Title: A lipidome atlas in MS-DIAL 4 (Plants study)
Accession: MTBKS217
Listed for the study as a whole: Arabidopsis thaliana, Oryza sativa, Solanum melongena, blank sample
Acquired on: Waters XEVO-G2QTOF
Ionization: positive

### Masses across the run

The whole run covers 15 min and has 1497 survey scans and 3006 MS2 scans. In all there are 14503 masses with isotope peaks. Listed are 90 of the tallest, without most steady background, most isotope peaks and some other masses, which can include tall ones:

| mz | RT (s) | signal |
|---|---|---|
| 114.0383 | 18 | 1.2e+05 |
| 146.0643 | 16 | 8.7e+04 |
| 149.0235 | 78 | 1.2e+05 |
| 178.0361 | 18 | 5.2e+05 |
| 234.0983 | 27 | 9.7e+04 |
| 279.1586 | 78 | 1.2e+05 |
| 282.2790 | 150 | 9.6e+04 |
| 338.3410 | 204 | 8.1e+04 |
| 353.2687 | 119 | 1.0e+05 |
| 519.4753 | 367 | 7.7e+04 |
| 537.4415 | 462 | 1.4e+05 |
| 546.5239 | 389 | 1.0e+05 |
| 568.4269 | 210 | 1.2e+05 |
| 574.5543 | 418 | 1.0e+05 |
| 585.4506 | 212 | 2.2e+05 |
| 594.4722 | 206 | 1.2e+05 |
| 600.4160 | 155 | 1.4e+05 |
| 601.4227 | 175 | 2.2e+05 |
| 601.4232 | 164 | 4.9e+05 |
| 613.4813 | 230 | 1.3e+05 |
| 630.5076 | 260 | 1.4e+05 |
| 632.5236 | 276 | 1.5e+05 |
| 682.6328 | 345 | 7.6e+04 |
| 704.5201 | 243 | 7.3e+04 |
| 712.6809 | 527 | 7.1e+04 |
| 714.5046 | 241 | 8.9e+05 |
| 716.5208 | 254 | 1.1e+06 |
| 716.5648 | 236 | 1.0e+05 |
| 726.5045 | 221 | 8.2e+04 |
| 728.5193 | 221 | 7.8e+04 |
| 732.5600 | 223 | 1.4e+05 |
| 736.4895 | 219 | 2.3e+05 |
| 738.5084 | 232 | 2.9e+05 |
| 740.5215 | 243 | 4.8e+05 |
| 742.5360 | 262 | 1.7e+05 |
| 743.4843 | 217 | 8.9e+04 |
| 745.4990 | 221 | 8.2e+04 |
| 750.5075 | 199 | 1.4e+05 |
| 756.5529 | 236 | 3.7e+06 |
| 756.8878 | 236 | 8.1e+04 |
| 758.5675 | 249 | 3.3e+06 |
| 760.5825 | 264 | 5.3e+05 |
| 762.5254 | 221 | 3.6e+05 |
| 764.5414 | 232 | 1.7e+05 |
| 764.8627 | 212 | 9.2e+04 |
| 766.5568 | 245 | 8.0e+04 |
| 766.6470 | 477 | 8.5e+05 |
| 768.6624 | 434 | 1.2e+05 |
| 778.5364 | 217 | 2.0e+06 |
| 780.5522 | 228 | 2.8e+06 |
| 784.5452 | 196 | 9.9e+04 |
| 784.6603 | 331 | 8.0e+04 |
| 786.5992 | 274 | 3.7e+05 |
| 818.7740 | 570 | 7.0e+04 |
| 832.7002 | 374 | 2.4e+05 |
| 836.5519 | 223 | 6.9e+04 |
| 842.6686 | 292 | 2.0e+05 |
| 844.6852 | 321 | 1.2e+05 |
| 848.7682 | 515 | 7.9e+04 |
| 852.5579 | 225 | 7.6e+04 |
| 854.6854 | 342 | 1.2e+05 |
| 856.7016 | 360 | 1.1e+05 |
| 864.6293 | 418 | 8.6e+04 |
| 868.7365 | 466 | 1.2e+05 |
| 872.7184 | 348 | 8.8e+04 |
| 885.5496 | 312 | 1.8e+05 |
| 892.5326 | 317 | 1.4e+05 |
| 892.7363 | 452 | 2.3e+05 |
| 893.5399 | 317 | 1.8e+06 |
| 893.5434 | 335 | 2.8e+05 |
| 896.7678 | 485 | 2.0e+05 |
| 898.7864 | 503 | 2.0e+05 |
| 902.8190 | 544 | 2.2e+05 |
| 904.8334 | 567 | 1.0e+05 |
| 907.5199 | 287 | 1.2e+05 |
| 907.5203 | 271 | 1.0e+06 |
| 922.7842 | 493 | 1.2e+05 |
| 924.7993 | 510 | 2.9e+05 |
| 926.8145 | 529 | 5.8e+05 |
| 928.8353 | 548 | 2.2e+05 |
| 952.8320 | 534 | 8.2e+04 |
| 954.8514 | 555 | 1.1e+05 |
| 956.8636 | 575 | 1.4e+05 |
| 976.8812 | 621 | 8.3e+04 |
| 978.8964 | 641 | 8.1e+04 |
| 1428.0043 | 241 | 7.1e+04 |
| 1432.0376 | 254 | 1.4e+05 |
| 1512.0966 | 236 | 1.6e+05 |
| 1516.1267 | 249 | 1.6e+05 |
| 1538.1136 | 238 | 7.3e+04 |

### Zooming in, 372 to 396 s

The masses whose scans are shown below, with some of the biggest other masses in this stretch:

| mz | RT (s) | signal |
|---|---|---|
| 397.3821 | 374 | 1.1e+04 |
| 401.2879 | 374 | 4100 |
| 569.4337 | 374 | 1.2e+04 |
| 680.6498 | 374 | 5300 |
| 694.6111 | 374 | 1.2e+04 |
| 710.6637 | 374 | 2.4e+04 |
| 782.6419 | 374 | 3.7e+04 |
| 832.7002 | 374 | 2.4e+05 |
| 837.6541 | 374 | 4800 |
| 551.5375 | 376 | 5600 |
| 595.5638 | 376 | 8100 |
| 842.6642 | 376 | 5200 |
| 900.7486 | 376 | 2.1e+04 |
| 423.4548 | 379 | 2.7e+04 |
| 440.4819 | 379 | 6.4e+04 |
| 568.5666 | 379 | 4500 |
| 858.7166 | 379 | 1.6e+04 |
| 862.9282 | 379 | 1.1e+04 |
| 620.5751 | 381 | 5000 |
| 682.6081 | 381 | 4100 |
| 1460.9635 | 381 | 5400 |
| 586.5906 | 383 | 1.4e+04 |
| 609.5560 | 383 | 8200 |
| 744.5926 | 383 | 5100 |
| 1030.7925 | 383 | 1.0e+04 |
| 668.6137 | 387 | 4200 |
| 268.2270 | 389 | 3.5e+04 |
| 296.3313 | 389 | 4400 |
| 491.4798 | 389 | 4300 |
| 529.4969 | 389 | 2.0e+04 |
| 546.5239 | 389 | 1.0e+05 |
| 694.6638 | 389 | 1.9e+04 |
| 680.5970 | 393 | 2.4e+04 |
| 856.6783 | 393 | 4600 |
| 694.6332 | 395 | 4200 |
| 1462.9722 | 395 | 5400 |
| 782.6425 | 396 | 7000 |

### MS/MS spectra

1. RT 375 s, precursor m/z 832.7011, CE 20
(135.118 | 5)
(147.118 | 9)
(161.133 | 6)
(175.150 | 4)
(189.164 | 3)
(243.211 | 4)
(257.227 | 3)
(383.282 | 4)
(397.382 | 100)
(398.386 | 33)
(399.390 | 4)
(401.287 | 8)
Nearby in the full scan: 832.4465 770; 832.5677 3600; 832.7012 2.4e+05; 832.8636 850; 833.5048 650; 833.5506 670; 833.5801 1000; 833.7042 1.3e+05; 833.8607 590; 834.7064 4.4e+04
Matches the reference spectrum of Sitoindoside I. Formula C51H90O7, ion [M+NH4]+, structure C12CCC(C(C)CCC(CC)C(C)C)C1(C)CCC1C2CC=C2CC(OC3OC(COC(=O)CCCCCCCCCCCCCCC)C(O)C(O)C3O)CCC21C. The spectrum does not place double bonds or branches.
Annotated peaks:
  m/z 401.287 C22H41O6+
  m/z 397.382 C29H49+
  m/z 257.227 C19H29+
  m/z 243.211 C18H27+
  m/z 189.164 C14H21+
  m/z 161.133 C12H17+
  m/z 147.118 C11H15+

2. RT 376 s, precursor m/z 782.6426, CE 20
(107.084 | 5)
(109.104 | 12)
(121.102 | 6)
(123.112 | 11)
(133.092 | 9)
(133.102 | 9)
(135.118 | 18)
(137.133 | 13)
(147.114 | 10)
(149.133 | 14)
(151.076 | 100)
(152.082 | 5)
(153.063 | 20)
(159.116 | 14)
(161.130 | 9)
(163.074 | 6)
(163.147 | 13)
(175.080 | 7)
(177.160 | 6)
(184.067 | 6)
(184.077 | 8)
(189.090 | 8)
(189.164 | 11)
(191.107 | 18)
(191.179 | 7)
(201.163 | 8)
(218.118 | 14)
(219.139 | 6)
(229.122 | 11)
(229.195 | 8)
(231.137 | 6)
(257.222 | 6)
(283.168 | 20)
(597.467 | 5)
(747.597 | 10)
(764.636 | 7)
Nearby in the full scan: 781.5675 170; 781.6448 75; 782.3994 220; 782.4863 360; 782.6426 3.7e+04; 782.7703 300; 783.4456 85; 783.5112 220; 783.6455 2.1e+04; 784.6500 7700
Fragments with one fitting formula: 149.133 C11H17+, 137.133 C10H17+, 133.102 C10H13+.

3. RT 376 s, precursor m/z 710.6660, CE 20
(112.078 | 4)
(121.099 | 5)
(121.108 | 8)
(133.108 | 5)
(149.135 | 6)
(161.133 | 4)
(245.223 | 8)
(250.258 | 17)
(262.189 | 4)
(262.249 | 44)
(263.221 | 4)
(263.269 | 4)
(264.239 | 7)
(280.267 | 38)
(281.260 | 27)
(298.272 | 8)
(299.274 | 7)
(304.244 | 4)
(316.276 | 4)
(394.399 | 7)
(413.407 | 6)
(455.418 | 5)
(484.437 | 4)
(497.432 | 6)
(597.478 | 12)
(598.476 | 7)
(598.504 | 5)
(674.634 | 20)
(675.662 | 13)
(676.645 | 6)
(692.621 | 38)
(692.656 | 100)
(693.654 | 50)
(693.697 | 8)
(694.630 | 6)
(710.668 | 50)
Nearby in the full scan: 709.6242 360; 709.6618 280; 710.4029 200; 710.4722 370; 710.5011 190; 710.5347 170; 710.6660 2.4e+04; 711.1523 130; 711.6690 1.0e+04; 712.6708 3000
Probably Cer 44:1;O4, C44H87NO5, as [M+H]+. Some main peaks are unassigned, so the spectrum may be mixed.

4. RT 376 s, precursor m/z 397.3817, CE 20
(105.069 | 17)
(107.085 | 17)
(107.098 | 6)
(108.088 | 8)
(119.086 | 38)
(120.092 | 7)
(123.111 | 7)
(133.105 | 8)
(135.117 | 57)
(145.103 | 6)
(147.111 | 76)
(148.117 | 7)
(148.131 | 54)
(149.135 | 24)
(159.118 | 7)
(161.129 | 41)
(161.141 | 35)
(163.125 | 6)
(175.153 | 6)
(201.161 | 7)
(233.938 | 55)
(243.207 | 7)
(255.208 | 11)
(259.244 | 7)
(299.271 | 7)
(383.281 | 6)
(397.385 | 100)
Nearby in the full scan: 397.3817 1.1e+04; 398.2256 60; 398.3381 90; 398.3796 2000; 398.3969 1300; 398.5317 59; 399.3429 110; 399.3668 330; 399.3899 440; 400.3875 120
The ion is C29H49+. May be an in-source fragment. Some main peaks are unassigned, so the spectrum may be mixed.

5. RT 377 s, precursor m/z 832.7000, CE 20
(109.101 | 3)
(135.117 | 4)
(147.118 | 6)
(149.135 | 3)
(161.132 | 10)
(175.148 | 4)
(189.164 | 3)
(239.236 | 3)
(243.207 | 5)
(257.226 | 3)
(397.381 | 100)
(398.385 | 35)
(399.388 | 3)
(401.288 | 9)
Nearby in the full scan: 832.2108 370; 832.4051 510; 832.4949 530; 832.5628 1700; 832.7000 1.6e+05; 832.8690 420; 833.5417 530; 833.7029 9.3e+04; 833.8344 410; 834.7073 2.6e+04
Putatively Sitoindoside I (C51H90O7, [M+NH4]+): CC12CCC3C(CC=C4CC(OC5OC(COC(=O)CCCCCCCCCCCCCCC)C(O)C(O)C5O)CCC43C)C1CCC2C(C)CCC(CC)C(C)C Branching and double-bond position are not determined by this spectrum. Compound class: Lipids and lipid-like molecules > Steroids and steroid derivatives.
Annotated peaks:
  m/z 401.288 C22H41O6+
  m/z 397.381 C29H49+
  m/z 257.226 C19H29+
  m/z 239.236 C16H31O+
  m/z 189.164 C14H21+
  m/z 175.148 C13H19+
  m/z 161.132 C12H17+
  m/z 109.101 C8H13+

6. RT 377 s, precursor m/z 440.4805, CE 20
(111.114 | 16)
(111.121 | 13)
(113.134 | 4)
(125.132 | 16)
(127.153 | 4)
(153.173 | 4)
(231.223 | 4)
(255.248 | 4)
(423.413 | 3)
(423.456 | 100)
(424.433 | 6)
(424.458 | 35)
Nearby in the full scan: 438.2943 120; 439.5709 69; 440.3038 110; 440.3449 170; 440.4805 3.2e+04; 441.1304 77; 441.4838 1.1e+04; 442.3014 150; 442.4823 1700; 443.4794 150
The ion is C29H62NO+. (p = 0.96).
Annotated peaks:
  m/z 423.456 C29H59O+
  m/z 125.132 C9H17+

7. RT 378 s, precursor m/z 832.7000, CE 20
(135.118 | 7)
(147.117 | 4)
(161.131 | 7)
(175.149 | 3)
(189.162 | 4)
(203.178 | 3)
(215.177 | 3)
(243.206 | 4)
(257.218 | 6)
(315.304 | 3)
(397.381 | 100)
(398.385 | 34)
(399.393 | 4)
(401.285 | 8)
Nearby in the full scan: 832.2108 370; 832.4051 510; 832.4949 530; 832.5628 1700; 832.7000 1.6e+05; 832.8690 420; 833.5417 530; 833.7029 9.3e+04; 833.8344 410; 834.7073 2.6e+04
[M+NH4]+ of Sitoindoside I (C51H90O7); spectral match. CCCCCCCCCCCCCCCC(=O)OCC1OC(OC2CCC3(C)C(=CCC4C3CCC3(C)C(C(C)CCC(CC)C(C)C)CCC43)C2)C(O)C(O)C1O Chain isomers are possible.
Annotated peaks:
  m/z 401.285 C29H37O+
  m/z 397.381 C29H49+
  m/z 315.304 C23H39+
  m/z 203.178 C15H23+
  m/z 175.149 C13H19+
  m/z 161.131 C12H17+
  m/z 147.117 C11H15+

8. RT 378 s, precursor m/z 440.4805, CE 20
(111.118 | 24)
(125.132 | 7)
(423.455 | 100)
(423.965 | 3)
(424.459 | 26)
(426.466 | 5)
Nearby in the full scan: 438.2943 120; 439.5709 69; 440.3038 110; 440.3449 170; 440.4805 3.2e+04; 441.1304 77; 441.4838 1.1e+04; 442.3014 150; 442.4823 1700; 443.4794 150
The ion is C29H62NO+. (p = 0.97).
Annotated peaks:
  m/z 426.466 C28H60NO+
  m/z 423.455 C29H59O+
  m/z 125.132 C9H17+
  m/z 111.118 C8H15+

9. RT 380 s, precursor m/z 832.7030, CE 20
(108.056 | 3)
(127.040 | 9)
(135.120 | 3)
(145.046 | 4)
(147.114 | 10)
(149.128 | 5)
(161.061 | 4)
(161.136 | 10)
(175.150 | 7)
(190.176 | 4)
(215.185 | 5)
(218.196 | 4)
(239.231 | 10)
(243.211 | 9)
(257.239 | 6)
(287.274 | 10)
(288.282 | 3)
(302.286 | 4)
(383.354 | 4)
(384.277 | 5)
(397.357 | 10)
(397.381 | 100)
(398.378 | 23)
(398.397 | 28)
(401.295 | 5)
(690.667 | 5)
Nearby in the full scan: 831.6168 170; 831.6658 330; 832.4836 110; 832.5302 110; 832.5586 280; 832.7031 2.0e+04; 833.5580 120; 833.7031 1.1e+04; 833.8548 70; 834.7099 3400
The ion is C51H94NO7+. (p = 0.98).
Annotated peaks:
  m/z 398.397 C25H52NO2+
  m/z 398.378 C28H48N+
  m/z 397.381 C29H49+
  m/z 384.277 C21H38NO5+
  m/z 302.286 C21H36N+
  m/z 287.274 C21H35+
  m/z 243.211 C18H27+
  m/z 161.061 C10H9O2+

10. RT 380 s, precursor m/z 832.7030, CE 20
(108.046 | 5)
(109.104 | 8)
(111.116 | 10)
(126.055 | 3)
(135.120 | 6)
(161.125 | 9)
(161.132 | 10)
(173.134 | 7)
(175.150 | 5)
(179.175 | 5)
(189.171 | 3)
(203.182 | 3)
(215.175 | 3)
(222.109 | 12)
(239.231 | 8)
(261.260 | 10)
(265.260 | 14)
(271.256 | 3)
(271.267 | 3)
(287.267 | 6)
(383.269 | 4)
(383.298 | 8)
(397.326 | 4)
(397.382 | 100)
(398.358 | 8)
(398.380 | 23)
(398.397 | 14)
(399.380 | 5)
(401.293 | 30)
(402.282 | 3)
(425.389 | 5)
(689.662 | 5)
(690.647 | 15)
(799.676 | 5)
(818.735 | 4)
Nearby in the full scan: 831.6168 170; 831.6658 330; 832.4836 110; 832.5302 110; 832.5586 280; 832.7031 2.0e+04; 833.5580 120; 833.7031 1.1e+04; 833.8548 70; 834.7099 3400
The ion is C51H94NO7+. (p = 0.97).
Annotated peaks:
  m/z 689.662 C49H85O+
  m/z 399.380 C25H51O3+
  m/z 398.397 C25H52NO2+
  m/z 398.380 C28H48N+
  m/z 397.382 C29H49+
  m/z 161.132 C12H17+
  m/z 111.116 C8H15+

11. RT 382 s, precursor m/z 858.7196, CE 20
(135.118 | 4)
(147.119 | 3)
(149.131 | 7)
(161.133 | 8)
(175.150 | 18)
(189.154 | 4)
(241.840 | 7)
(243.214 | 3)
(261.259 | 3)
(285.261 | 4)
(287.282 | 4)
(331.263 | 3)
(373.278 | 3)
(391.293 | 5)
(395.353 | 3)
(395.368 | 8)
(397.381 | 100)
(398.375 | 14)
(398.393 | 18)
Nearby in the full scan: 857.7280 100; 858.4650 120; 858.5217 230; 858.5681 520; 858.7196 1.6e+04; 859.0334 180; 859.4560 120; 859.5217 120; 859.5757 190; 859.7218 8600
[M+NH4]+ of C53H92O7: Sitoindoside II, CCCCCCCCC=CCCCCCCCC(=O)OCC1OC(OC2CCC3(C)C(=CCC4C3CCC3(C)C(C(C)CCC(CC)C(C)C)CCC43)C2)C(O)C(O)C1O, or an isomer much like it. (p = 0.92). Class: Steroids and steroid derivatives.
Annotated peaks:
  m/z 397.381 C29H49+
  m/z 395.368 C29H47+
  m/z 161.133 C12H17+
  m/z 149.131 C11H17+
Ranked candidates for C53H92O7 [M+NH4]+:
  Sitoindoside II, CCCCCCCCC=CCCCCCCCC(=O)OCC1OC(OC2CCC3(C)C(=CCC4C3CCC3(C)C(C(C)CCC(CC)C(C)C)CCC43)C2)C(O)C(O)C1O: 38%
  other: 62%

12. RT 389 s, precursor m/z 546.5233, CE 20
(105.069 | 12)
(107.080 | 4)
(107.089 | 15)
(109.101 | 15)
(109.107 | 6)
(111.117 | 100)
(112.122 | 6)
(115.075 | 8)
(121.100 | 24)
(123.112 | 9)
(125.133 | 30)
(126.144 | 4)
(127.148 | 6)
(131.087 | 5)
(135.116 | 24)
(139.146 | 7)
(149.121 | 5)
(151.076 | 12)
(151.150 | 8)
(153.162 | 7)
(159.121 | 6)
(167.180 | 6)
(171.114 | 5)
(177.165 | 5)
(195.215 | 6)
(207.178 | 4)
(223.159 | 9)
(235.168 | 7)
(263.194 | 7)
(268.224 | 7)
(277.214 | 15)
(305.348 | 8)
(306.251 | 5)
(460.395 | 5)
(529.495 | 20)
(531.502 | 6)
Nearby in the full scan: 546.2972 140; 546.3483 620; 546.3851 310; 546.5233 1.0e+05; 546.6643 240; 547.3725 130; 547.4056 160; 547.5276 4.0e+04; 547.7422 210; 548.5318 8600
Ion formula probably C36H68NO2+. (p = 0.57).
Annotated peaks:
  m/z 529.495 C36H65O2+
  m/z 277.214 C18H29O2+
  m/z 235.168 C15H23O2+
  m/z 177.165 C13H21+
  m/z 167.180 C12H23+
  m/z 151.076 C9H11O2+
  m/z 127.148 C9H19+
  m/z 125.133 C9H17+
  m/z 115.075 C6H11O2+
  m/z 111.117 C8H15+
  m/z 109.101 C8H13+
  m/z 105.069 C8H9+

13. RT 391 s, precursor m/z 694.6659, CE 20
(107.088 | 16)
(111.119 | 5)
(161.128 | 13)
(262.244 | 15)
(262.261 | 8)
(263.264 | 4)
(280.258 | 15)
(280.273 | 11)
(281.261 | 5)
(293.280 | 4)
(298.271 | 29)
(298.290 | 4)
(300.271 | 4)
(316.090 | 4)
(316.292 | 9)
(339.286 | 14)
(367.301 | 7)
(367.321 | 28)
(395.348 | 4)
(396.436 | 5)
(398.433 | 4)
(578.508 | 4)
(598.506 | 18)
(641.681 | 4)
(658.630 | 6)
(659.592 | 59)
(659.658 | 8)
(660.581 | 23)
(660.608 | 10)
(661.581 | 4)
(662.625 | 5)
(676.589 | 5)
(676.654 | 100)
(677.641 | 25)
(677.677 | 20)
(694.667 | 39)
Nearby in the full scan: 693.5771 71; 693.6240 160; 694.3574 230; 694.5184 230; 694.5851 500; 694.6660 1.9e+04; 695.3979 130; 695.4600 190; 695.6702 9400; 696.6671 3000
Losses from the precursor: NH3 to 677.641, H2O to 676.654.

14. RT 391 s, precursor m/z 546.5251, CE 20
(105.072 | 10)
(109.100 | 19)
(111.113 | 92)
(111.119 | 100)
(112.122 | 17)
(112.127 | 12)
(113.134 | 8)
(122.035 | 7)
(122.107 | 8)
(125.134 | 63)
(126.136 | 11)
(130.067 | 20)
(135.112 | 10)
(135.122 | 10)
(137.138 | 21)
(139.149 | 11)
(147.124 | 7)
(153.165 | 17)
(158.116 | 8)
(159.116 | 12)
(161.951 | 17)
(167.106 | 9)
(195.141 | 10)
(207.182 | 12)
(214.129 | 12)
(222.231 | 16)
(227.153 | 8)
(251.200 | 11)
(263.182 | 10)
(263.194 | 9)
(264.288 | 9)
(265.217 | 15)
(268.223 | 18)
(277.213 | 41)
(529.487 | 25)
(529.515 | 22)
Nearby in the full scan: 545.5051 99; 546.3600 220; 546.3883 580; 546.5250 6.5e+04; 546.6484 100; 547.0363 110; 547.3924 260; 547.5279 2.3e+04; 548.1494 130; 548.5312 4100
Fragments with one fitting formula: 147.124 C5H15N4O+, 139.149 C10H19+.

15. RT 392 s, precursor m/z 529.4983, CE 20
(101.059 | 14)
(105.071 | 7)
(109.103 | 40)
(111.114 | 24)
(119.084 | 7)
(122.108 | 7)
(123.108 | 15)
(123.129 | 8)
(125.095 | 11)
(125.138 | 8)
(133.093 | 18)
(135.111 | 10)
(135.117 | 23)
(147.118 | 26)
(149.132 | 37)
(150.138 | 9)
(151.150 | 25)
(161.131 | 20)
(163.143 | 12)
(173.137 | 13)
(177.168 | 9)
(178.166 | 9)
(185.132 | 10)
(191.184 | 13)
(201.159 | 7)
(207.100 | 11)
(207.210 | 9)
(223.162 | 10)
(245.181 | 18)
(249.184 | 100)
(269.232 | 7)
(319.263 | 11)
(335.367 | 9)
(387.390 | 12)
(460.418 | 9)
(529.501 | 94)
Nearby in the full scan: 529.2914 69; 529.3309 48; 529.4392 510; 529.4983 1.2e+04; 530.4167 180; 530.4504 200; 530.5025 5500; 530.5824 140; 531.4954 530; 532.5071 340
Elutes with scan 12, whose fragments include this mass, so it may be a piece broken off in the ion source. Going by this scan only: Fragments with one fitting formula: 163.143 C7H19N2O2+, 147.118 C11H15+.

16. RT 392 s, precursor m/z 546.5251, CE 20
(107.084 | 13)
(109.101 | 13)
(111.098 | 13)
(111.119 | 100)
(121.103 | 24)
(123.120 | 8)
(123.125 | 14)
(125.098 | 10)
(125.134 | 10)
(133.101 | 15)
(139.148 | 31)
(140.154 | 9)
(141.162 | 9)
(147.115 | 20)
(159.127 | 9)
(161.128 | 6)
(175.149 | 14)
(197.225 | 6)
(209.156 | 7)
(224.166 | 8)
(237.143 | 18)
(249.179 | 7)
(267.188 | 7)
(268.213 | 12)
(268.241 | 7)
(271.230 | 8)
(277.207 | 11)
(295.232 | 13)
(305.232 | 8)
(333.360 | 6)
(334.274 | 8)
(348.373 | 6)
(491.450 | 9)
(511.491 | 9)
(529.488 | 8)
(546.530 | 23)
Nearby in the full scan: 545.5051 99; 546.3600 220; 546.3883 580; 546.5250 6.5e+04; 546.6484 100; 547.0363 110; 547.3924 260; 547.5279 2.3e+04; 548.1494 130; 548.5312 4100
Fragments with one fitting formula: 139.148 C10H19+, 133.101 C10H13+, 109.101 C8H13+.

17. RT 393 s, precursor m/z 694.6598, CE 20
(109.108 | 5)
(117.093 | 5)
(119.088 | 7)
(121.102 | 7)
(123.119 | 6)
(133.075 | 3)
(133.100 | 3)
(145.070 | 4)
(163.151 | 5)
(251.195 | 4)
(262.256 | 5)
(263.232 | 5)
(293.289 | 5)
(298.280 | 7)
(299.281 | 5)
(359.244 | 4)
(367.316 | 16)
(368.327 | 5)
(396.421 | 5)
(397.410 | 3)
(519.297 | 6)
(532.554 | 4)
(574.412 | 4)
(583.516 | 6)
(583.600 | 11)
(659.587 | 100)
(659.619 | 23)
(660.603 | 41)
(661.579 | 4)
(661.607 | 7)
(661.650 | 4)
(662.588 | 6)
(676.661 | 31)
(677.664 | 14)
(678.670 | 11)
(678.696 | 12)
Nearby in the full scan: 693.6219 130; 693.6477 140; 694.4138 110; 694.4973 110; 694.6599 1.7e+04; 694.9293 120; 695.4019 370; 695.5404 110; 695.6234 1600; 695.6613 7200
Losses from the precursor: H2O + NH3 to 659.619.

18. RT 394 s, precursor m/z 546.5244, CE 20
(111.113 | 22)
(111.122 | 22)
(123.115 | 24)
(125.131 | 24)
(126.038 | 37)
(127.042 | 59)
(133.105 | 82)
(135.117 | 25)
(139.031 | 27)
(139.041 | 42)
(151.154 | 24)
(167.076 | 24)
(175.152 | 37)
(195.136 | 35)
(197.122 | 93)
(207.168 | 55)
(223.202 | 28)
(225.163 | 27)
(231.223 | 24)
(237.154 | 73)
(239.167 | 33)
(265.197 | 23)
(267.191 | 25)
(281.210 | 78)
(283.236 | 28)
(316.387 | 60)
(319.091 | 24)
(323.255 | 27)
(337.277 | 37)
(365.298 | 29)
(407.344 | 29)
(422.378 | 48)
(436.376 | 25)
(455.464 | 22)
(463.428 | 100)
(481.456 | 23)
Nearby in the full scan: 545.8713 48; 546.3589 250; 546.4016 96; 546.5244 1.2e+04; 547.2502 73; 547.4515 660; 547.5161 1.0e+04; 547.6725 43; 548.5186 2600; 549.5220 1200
Losses from the precursor: C3H9NO2 to 455.464. Fragments with one fitting formula: 125.131 C9H17+.

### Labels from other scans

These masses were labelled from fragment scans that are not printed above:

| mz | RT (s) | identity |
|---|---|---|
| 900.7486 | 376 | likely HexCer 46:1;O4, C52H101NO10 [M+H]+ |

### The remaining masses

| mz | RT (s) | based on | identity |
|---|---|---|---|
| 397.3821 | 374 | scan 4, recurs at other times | probably C29H49+ (the spectrum may be mixed) (perhaps background, or a peak's tail) |
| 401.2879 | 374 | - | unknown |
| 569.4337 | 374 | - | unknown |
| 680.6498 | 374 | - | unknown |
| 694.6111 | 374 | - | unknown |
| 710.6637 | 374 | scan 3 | likely Cer 44:1;O4, C44H87NO5 [M+H]+ (the spectrum may be mixed) |
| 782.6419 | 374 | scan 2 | unknown |
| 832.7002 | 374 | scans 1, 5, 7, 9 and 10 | putatively Sitoindoside I or an isomer, C51H90O7 [M+NH4]+ |
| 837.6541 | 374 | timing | probably [M+Na]+ of the molecule that gives 832.7002 (putatively Sitoindoside I or an isomer) |
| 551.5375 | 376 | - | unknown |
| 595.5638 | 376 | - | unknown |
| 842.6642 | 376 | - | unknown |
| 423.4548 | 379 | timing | probably [M+H]+ of the molecule that gives 440.4819 (C29H58O) |
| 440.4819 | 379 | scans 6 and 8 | C29H62NO+, which with 423.4548 and 862.9282 fits [M+NH4]+ of C29H58O |
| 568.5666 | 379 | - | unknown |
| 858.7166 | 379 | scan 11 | Sitoindoside II or an isomer, C53H92O7 [M+NH4]+ |
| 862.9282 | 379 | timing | probably [2M+NH4]+ of the molecule that gives 440.4819 (C29H58O) |
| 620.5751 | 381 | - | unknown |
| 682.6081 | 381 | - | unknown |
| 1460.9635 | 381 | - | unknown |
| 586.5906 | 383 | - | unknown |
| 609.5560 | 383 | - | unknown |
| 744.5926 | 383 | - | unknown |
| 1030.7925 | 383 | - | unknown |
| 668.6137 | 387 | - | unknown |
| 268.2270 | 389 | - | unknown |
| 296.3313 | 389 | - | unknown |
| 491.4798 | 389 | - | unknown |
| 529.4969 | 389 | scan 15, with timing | probably an in-source fragment of the molecule that gives 546.5239 (tentatively C36H68NO2+) |
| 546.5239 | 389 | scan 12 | tentatively C36H68NO2+ |
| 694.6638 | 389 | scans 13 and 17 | unknown |
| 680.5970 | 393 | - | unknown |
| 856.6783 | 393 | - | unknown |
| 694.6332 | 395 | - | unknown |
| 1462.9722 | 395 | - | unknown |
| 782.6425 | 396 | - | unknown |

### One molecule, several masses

- At 374 s, 2 masses probably come from one molecule, putatively Sitoindoside I or an isomer (C51H90O7): 832.7002 [M+NH4]+ and 837.6541 [M+Na]+.
- At 379 s, 3 masses probably come from one molecule, C29H58O: 440.4819 [M+NH4]+, 423.4548 [M+H]+ and 862.9282 [2M+NH4]+.